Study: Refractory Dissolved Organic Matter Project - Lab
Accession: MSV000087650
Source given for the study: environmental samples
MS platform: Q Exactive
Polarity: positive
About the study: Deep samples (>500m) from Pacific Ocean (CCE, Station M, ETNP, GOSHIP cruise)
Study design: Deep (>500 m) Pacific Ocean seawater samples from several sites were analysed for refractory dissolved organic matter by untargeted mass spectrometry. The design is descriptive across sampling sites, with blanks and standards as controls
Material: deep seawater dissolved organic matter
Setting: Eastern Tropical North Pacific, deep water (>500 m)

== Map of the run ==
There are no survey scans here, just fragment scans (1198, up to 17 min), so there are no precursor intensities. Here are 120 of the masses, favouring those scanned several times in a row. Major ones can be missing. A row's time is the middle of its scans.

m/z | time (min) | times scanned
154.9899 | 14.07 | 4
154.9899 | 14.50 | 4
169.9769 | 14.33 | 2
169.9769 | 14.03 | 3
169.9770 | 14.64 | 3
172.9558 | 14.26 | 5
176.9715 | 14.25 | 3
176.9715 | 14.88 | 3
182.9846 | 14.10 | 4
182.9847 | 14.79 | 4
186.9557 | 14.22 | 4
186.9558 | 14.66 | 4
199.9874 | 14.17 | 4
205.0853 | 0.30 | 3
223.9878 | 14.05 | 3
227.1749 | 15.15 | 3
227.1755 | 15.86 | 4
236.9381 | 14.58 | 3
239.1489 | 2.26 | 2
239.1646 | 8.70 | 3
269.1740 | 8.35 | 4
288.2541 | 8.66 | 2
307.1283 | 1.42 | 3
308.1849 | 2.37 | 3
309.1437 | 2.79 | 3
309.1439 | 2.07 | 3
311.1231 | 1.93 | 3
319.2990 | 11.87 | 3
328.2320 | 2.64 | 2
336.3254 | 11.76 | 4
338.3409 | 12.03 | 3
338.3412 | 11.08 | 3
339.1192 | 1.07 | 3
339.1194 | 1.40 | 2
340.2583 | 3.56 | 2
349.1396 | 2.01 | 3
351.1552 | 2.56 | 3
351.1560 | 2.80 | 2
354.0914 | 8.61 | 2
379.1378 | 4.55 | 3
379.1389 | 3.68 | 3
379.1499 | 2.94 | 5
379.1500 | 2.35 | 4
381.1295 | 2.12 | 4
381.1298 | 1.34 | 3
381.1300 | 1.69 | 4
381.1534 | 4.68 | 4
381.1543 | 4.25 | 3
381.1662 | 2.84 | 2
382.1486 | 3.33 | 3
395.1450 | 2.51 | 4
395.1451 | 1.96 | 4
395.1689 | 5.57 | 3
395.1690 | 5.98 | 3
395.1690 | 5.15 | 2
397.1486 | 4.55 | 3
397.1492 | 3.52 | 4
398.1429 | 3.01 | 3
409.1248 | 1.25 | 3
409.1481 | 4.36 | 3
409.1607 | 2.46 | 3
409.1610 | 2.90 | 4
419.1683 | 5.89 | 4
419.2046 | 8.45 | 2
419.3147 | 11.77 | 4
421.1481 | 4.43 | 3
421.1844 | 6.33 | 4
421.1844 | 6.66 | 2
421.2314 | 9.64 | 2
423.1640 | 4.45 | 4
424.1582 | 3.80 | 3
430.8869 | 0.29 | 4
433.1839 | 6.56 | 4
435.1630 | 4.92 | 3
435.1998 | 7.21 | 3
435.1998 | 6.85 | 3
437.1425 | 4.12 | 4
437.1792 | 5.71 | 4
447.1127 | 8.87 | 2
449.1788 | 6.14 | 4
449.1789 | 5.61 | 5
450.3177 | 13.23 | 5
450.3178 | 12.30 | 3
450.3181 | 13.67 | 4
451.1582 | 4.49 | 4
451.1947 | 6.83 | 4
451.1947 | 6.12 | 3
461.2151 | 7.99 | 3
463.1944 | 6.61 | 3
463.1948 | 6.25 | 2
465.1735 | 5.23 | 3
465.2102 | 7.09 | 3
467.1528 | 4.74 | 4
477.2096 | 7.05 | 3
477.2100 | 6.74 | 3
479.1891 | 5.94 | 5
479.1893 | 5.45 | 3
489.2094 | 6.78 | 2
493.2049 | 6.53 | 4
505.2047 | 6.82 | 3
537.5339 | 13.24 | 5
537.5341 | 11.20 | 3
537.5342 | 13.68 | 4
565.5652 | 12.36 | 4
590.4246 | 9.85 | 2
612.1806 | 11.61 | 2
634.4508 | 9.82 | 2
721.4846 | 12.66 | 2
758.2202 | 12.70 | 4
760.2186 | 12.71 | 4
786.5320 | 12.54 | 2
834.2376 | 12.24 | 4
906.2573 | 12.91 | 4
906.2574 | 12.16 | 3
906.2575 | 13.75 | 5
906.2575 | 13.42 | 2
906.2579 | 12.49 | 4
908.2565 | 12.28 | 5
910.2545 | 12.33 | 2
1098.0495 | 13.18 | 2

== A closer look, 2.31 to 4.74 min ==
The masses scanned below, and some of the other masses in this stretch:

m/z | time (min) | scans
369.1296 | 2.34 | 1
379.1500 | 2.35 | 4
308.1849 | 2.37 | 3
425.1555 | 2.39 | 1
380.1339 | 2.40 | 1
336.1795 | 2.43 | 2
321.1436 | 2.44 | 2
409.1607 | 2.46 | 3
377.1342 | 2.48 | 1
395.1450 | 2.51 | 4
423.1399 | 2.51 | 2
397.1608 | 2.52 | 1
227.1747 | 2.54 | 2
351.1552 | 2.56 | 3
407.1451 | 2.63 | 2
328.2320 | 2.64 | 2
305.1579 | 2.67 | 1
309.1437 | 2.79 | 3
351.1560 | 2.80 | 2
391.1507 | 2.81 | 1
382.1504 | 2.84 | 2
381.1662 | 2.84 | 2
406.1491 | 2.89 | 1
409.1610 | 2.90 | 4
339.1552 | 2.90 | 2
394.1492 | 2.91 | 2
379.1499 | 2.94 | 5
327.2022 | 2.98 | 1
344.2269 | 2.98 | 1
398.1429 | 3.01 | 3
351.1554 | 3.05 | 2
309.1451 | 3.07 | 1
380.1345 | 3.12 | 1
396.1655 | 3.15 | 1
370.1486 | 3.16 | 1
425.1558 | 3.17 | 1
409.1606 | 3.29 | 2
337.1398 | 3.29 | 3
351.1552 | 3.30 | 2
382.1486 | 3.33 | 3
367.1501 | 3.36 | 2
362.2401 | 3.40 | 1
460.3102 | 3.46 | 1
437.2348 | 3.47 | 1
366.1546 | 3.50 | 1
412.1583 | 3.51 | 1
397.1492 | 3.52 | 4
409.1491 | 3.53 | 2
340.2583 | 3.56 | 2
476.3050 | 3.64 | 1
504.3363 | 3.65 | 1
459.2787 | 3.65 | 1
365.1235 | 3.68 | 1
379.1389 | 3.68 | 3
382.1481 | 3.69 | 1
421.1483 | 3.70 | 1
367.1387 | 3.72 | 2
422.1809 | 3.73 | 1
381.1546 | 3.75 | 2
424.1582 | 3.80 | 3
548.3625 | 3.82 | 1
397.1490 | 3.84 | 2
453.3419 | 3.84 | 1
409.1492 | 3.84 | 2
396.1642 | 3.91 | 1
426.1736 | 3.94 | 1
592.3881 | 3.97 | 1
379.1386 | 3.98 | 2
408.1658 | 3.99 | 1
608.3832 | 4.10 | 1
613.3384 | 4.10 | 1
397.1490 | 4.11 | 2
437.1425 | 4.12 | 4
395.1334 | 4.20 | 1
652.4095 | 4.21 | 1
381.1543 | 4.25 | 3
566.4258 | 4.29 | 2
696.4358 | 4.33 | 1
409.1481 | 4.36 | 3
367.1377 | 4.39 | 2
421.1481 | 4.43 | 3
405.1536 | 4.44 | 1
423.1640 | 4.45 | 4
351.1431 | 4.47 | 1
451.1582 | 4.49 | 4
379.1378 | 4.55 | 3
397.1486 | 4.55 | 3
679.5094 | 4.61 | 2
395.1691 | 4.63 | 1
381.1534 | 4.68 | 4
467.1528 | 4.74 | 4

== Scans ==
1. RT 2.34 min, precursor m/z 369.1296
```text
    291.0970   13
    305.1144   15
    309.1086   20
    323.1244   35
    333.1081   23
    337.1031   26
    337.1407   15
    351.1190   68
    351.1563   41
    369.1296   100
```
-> Losses from the precursor: H2O to 351.1190, CH4O to 337.1031, 2 H2O to 333.1081, CH2O2 to 323.1244.

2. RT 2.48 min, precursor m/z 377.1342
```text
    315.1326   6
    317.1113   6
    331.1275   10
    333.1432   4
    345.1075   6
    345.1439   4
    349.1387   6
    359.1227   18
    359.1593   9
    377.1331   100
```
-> Losses from the precursor: H2O to 359.1227, CO to 349.1387, CH2O2 to 331.1275, C2H4O2 to 317.1113.

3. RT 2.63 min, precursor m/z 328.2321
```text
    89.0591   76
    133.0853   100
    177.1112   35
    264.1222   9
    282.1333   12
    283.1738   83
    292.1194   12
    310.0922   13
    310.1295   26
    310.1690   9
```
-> C14H34NO7+; most likely C14H30O7 as [M+NH4]+. No structure assigned. Confidence 0.94. Class: Organooxygen compounds.
Peak formulas, by exact mass:
  89.0591: C4H9O2+
  133.0853: C6H13O3+
  177.1112: C8H17O4+
  283.1738: C12H27O7+

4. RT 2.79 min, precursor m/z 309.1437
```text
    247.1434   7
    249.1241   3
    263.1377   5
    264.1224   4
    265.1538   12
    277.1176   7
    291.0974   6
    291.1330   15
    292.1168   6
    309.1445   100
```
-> Composition C15H21N2O5+; not identified further. Confidence 1.00.
Peak formulas, by exact mass:
  247.1434: C14H19N2O2+
  263.1377: C14H19N2O3+
  264.1224: C14H18NO4+
  265.1538: C14H21N2O3+
  277.1176: C14H17N2O4+
  291.1330: C15H19N2O4+
  292.1168: C15H18NO5+
  309.1445: C15H21N2O5+ (precursor)

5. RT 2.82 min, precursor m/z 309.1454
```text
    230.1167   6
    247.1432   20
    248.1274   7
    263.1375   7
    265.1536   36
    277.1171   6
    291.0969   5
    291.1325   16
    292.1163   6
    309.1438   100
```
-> Composition C15H21N2O5+; not identified further. Confidence 1.00.
Peak formulas, by exact mass:
  230.1167: C14H16NO2+
  247.1432: C14H19N2O2+
  248.1274: C14H18NO3+
  263.1375: C14H19N2O3+
  265.1536: C14H21N2O3+
  277.1171: C14H17N2O4+
  291.1325: C15H19N2O4+
  292.1163: C15H18NO5+
  309.1438: C15H21N2O5+ (precursor)

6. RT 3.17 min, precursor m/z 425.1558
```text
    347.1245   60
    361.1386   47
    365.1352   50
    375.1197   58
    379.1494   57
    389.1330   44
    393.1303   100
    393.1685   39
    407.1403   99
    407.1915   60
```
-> Ion formula probably C22H26NaO7+. Confidence 0.65.
Peak formulas, by exact mass:
  347.1245: C20H20NaO4+
  361.1386: C21H22NaO4+
  365.1352: C20H22NaO5+
  379.1494: C21H24NaO5+
  393.1303: C21H22NaO6+

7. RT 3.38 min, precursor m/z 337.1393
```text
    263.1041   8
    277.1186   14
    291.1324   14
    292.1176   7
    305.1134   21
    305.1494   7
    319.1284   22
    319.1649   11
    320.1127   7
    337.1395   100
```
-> Ion formula probably C16H21N2O6+.

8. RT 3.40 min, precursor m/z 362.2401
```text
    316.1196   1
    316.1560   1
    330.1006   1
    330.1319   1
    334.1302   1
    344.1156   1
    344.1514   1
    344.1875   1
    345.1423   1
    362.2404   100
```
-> Composition C18H33N3NaO3+; not identified further. This ion alone may not settle the call.

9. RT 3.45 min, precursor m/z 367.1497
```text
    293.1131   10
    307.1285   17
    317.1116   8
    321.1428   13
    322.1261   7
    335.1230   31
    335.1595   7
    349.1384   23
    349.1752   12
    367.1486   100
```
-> Losses from the precursor: H2O to 349.1384, CH4O to 335.1230, CH2O2 to 321.1428, C2H4O2 to 307.1285. Candidate ion formulas, none certain: C17H23N2O7+, score 0.82. If right, neutral C17H22N2O7, [M+H]+. Assuming C17H23N2O7+: fragments: 349.1384 C17H21N2O6+, 335.1230 C16H19N2O6+, 322.1261 C16H20NO6+, 321.1428 C16H21N2O5+, 317.1116 C16H17N2O5+, 307.1285 C15H19N2O5+, 293.1131 C14H17N2O5+.

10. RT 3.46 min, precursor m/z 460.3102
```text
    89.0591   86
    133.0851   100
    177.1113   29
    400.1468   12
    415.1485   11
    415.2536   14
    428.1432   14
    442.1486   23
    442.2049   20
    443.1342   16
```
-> C20H46NO10+; most likely C20H42O10 as [M+NH4]+. No structure assigned. Confidence 0.85. Class: Organooxygen compounds.
Peak formulas, by exact mass:
  89.0591: C4H9O2+
  133.0851: C6H13O3+
  177.1113: C8H17O4+
  415.2536: C18H39O10+
Candidates for C20H42O10 [M+NH4]+, with the chance of each:
  PEG-10EO, CCOCCOCCOCCOCCOCCOCCOCCOCCOCCO: 0.19
  OCCOCCOCCOCCOCCCCOCCOCCOCCOCCO: 0.05
  OCCOCCOCCOCCCCOCCOCCOCCOCCOCCO (in silico): 0.04
  not listed: 0.72

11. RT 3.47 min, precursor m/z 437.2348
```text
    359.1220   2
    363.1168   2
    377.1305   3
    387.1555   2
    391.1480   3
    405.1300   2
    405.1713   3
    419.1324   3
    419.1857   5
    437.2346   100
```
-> Composition C18H38NaO10+; not identified further. This ion alone may not settle the call.

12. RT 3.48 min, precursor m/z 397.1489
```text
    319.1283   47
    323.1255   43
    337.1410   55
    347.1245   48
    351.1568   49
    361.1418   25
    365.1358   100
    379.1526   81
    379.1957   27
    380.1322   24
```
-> Reads as metal adduct ion. Confidence 0.71.

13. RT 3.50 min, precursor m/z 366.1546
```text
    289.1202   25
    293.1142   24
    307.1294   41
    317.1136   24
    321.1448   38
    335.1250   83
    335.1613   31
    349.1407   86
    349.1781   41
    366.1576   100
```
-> Ion formula probably C18H24NO7+. This scan alone may not settle the call.

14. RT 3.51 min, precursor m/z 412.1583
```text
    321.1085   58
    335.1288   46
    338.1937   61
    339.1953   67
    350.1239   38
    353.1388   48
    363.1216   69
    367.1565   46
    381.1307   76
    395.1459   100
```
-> Ion formula probably C19H26NO9+. This scan alone may not settle the call.

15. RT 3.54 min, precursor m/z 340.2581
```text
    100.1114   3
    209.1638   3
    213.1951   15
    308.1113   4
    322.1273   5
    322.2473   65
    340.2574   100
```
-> C18H34N3O3+; most likely C18H33N3O3 as [M+H]+. No structure assigned. Confidence 0.88.
Peak formulas, by exact mass:
  100.1114: C6H14N+
  209.1638: C12H21N2O+
  213.1951: C12H25N2O+
  322.2473: C18H32N3O2+
  340.2574: C18H34N3O3+ (precursor)
Candidates for C18H33N3O3 [M+H]+, with the chance of each:
  O=C1CCCCCNC(=O)CCCCC(=O)NCCCCCCN1 (in silico): 0.17
  O=C1CCCCCNC(=O)CCCCCNC(=O)CCCCCN1: 0.12
  not listed: 0.71

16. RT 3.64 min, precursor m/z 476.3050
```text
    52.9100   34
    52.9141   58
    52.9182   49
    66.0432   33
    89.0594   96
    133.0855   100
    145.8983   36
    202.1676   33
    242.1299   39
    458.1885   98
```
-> Likely decaethylene glycol, OCCOCCOCCOCCOCCOCCOCCOCCOCCOCCO (C20H42O11, [M+NH4]+).

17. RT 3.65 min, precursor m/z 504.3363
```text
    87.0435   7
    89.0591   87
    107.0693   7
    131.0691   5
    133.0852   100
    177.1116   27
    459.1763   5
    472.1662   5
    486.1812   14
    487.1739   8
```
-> [M+NH4]+ of C22H46O11; best candidate, uncertain: CCOCCOCCOCCOCCOCCOCCOCCOCCOCCOCCO. Confidence 0.60. Class: Organooxygen compounds.
Peak formulas, by exact mass:
  87.0435: C4H7O2+
  89.0591: C4H9O2+
  107.0693: C4H11O3+
  131.0691: C6H11O3+
  133.0852: C6H13O3+
  177.1116: C8H17O4+
Candidates for C22H46O11 [M+NH4]+, with the chance of each:
  CCOCCOCCOCCOCCOCCOCCOCCOCCOCCOCCO: 0.60
  OCCOCCOCCOCCOCCCCOCCOCCOCCOCCOCCO: 0.03
  not listed: 0.37

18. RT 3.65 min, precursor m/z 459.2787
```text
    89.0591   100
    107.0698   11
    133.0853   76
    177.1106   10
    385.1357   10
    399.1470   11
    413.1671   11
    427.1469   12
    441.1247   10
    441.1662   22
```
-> Appears at about the same time as scan 16, and together they fit one molecule, C20H42O11, as [M+NH4]+ there and [M+H]+ here. Likely decaethylene glycol, OCCOCCOCCOCCOCCOCCOCCOCCOCCOCCO (C20H42O11, [M+H]+). Confidence 0.79.
Peak formulas, by exact mass:
  89.0591: C4H9O2+ from *CCOCCO
  107.0698: C4H11O3+ from *OCCOCCO
  133.0853: C6H13O3+ from *CCOCCOCCO
  177.1106: C8H17O4+ from *CCOCCOCCOCCO
Candidates for C20H42O11 [M+H]+, with the chance of each:
  decaethylene glycol, OCCOCCOCCOCCOCCOCCOCCOCCOCCOCCO: 0.79
  not listed: 0.21

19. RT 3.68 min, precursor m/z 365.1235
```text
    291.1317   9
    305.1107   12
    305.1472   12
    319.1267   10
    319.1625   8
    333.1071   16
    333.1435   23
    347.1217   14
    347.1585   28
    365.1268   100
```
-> Ion formula probably C18H21O8+. This scan alone may not settle the call.

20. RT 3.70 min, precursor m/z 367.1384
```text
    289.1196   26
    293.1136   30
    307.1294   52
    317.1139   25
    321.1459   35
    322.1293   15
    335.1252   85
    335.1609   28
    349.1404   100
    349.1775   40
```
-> Ion formula probably C18H23O8+. This scan alone may not settle the call.

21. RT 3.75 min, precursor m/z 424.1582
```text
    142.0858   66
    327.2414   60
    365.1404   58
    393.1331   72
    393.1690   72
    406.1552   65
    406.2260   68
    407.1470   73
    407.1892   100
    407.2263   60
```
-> Fragments with one fitting formula: 142.0858 C7H12NO2+.

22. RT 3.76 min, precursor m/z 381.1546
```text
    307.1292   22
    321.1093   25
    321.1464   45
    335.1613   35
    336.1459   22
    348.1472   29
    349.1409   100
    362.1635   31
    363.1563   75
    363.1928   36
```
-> Ion formula probably C19H25O8+. This scan alone may not settle the call.

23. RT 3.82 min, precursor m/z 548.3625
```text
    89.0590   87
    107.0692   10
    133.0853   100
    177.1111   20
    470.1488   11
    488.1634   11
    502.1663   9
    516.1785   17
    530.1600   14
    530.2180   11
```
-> Ion formula probably C24H54NO12+. Confidence 0.58.
Peak formulas, by exact mass:
  89.0590: C4H9O2+
  107.0692: C4H11O3+
  133.0853: C6H13O3+
  177.1111: C8H17O4+

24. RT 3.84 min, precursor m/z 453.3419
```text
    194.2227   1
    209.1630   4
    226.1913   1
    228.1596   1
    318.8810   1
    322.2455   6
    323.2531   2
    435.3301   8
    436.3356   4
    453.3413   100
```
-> Composition C24H45N4O4+; not identified further. This scan alone may not settle the call.

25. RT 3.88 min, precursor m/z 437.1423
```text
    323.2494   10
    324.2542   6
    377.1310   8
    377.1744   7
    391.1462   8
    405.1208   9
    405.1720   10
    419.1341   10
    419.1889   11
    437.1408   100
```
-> Ion formula probably C21H25O10+. This scan alone may not settle the call.

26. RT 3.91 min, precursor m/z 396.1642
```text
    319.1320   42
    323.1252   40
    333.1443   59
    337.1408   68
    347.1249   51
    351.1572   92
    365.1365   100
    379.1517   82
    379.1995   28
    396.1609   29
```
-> Not annotated.

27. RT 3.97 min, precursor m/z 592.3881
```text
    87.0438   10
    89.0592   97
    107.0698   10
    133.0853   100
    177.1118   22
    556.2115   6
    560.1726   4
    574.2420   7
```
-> C26H58NO13+; most likely C26H54O13 as [M+NH4]+. No structure assigned. Confidence 0.74.
Peak formulas, by exact mass:
  87.0438: C4H7O2+
  89.0592: C4H9O2+
  107.0698: C4H11O3+
  133.0853: C6H13O3+
  177.1118: C8H17O4+

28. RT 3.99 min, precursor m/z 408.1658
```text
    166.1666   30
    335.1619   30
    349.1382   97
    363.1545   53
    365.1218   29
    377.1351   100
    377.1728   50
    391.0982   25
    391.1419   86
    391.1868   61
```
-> Ion formula probably C21H22N5O4+.

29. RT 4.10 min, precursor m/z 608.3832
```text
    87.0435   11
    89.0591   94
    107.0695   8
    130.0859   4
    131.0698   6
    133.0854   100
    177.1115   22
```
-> [M+NH4]+ of C26H54O14. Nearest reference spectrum HO-PEG13-OH, C(COCCOCCOCCOCCOCCOCCOCCOCCO)OCCOCCOCCOCCO; the fit is partial, so an isomer is as likely.
Peak formulas, by exact mass:
  87.0435: C4H7O2+
  89.0591: C4H9O2+
  133.0854: C6H13O3+
  177.1115: C8H17O4+

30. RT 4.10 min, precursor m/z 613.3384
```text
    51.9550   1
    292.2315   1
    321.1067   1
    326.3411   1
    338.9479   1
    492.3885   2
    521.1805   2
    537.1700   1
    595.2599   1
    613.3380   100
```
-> Elutes with scan 29, and the two masses fit one molecule, C26H54O14, as [M+NH4]+ there and [M+Na]+ here. The ion is then C26H54NaO14+.

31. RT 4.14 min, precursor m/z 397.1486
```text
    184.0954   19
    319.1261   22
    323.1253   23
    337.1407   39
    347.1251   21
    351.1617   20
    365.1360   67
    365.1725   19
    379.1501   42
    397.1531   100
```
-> No annotation.

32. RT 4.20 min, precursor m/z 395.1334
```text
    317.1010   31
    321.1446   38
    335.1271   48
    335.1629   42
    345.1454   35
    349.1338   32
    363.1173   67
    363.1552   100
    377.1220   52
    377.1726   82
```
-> Losses from the precursor: H2O to 377.1220.

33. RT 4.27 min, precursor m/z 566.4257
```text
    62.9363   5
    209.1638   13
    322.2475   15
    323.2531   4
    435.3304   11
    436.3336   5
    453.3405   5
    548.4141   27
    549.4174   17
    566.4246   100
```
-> C30H56N5O5+; most likely C30H55N5O5 as [M+H]+. No structure assigned. Confidence 0.84.
Peak formulas, by exact mass:
  209.1638: C12H21N2O+
  322.2475: C18H32N3O2+
  435.3304: C24H43N4O3+
  453.3405: C24H45N4O4+
  548.4141: C30H54N5O4+
  566.4246: C30H56N5O5+ (precursor)
Candidates for C30H55N5O5 [M+H]+, with the chance of each:
  O=C1CCCCCNC(=O)CCCCCNC(=O)CCCCCNC(=O)CCCCCNC(=O)CCCCCN1: 0.45
  not listed: 0.55

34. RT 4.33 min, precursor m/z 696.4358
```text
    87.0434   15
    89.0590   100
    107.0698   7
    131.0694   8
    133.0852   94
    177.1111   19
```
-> Likely HO-PEG15-OH, OCCOCCOCCOCCOCCOCCOCCOCCOCCOCCOCCOCCOCCOCCOCCO (C30H62O16, [M+NH4]+). Confidence 0.89. Class: Organooxygen compounds.
Peak formulas, by exact mass:
  87.0434: C4H7O2+
  89.0590: C4H9O2+ from *CCOCCO
  107.0698: C4H11O3+ from *OCCOCCO
  131.0694: C6H11O3+
  133.0852: C6H13O3+ from *CCOCCOCCO
  177.1111: C8H17O4+ from *CCOCCOCCOCCO
Candidates for C30H62O16 [M+NH4]+, with the chance of each:
  HO-PEG15-OH, OCCOCCOCCOCCOCCOCCOCCOCCOCCOCCOCCOCCOCCOCCOCCO: 0.89
  not listed: 0.11

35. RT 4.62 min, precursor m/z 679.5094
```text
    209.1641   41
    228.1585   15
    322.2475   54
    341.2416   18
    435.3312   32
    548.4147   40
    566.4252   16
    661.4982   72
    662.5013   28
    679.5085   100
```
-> Ion formula probably C36H67N6O6+. Confidence 0.81. Class: Lactams.
Peak formulas, by exact mass:
  209.1641: C12H21N2O+
  228.1585: C12H22NO3+
  322.2475: C18H32N3O2+
  341.2416: C18H33N2O4+
  435.3312: C24H43N4O3+
  548.4147: C30H54N5O4+
  566.4252: C30H56N5O5+
  661.4982: C36H65N6O5+
  679.5085: C36H67N6O6+ (precursor)

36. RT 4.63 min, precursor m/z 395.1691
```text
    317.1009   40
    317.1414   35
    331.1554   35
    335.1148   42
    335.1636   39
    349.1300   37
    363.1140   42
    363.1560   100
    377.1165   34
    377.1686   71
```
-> Ion formula probably C20H27O8+.

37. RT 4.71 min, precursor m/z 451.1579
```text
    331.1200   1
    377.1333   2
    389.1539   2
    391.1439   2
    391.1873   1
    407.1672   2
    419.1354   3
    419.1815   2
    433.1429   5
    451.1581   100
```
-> Composition C22H27O10+; not identified further. This scan alone may not settle the call.

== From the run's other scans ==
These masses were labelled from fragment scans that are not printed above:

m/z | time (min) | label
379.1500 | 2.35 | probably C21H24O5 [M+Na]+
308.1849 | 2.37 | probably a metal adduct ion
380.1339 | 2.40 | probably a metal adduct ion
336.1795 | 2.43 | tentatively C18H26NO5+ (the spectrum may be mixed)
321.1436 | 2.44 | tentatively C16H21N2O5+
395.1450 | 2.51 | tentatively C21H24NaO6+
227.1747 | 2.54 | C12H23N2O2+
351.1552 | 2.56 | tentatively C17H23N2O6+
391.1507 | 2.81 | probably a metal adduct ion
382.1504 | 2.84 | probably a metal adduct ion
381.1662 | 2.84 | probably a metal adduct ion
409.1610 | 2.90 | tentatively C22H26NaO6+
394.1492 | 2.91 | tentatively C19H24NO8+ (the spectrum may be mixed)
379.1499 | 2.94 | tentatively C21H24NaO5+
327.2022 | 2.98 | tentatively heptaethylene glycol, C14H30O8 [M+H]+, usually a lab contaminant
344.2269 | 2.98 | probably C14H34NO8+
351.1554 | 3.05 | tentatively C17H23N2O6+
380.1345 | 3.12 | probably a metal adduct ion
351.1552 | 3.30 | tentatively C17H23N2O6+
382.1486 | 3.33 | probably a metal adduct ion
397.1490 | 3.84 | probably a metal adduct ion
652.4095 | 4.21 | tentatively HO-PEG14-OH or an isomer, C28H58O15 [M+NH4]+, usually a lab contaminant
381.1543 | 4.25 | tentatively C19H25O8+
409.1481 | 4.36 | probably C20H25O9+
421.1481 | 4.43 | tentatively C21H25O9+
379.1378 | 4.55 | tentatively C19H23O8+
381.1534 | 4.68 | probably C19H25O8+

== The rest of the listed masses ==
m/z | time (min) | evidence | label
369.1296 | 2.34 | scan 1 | unknown
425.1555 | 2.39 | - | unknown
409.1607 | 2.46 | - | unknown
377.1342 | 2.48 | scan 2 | unknown
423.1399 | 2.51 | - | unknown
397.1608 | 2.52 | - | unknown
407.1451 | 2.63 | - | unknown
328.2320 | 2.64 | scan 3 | probably C14H30O7 [M+NH4]+, in a PEG-type series, so probably a contaminant
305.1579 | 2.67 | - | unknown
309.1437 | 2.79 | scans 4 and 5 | C15H21N2O5+
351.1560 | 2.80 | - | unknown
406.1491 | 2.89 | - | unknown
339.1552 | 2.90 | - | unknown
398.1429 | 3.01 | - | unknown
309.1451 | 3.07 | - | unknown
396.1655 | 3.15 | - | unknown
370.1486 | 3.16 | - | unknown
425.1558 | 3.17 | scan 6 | tentatively C22H26NaO7+
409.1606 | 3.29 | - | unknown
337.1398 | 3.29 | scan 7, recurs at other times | tentatively C16H21N2O6+ (perhaps background, or a peak's tail)
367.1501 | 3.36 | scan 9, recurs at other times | unknown (perhaps background, or a peak's tail)
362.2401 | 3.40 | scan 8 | probably C18H33N3NaO3+
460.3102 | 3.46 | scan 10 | probably C20H42O10 [M+NH4]+, in a PEG-type series, so probably a contaminant
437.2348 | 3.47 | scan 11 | probably C18H38NaO10+
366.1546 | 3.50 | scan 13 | tentatively C18H24NO7+
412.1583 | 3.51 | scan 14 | tentatively C19H26NO9+
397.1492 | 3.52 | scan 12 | probably a metal adduct ion
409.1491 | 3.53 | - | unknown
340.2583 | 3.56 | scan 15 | probably C18H33N3O3 [M+H]+
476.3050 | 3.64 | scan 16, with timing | probably [M+NH4]+ of the molecule that gives 459.2787 (likely decaethylene glycol), usually a lab contaminant
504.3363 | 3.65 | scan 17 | tentatively CCOCCOCCOCCOCCOCCOCCOCCOCCOCCOCCO, C22H46O11 [M+NH4]+, usually a lab contaminant
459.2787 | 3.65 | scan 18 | likely decaethylene glycol, C20H42O11 [M+H]+, usually a lab contaminant
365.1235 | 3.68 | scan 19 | tentatively C18H21O8+
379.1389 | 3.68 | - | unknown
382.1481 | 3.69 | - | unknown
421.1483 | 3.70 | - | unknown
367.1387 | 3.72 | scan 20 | tentatively C18H23O8+
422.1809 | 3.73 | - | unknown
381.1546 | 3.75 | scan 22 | tentatively C19H25O8+
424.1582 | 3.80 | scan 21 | unknown
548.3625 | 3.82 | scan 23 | tentatively C24H54NO12+, in a PEG-type series, so probably a contaminant
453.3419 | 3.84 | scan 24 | probably C24H45N4O4+
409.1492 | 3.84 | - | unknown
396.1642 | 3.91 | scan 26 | unknown
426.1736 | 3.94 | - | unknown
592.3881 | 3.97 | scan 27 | probably C26H54O13 [M+NH4]+, in a PEG-type series, so probably a contaminant
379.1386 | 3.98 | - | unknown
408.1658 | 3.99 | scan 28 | tentatively C21H22N5O4+
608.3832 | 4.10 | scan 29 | tentatively HO-PEG13-OH or an isomer, C26H54O14 [M+NH4]+, usually a lab contaminant
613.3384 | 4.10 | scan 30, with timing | probably [M+Na]+ of the molecule that gives 608.3832 (tentatively HO-PEG13-OH or an isomer), usually a lab contaminant
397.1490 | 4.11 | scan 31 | unknown
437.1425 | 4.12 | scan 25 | tentatively C21H25O10+
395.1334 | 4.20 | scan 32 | unknown
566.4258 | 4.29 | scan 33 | probably C30H55N5O5 [M+H]+
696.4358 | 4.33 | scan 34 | likely HO-PEG15-OH, C30H62O16 [M+NH4]+, usually a lab contaminant
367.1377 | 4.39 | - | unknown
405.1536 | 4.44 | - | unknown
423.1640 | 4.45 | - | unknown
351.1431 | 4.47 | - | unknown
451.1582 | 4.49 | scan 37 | probably C22H27O10+
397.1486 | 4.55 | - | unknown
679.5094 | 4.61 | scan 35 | tentatively C36H67N6O6+
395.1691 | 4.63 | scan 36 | tentatively C20H27O8+
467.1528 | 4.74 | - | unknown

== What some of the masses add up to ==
- At 3.65 min, 2 masses probably come from one molecule, likely decaethylene glycol (C20H42O11), usually a lab contaminant: 459.2787 [M+H]+ and 476.3050 [M+NH4]+.
- At 4.10 min, 2 masses probably come from one molecule, tentatively HO-PEG13-OH or an isomer (C26H54O14), usually a lab contaminant: 608.3832 [M+NH4]+ and 613.3384 [M+Na]+.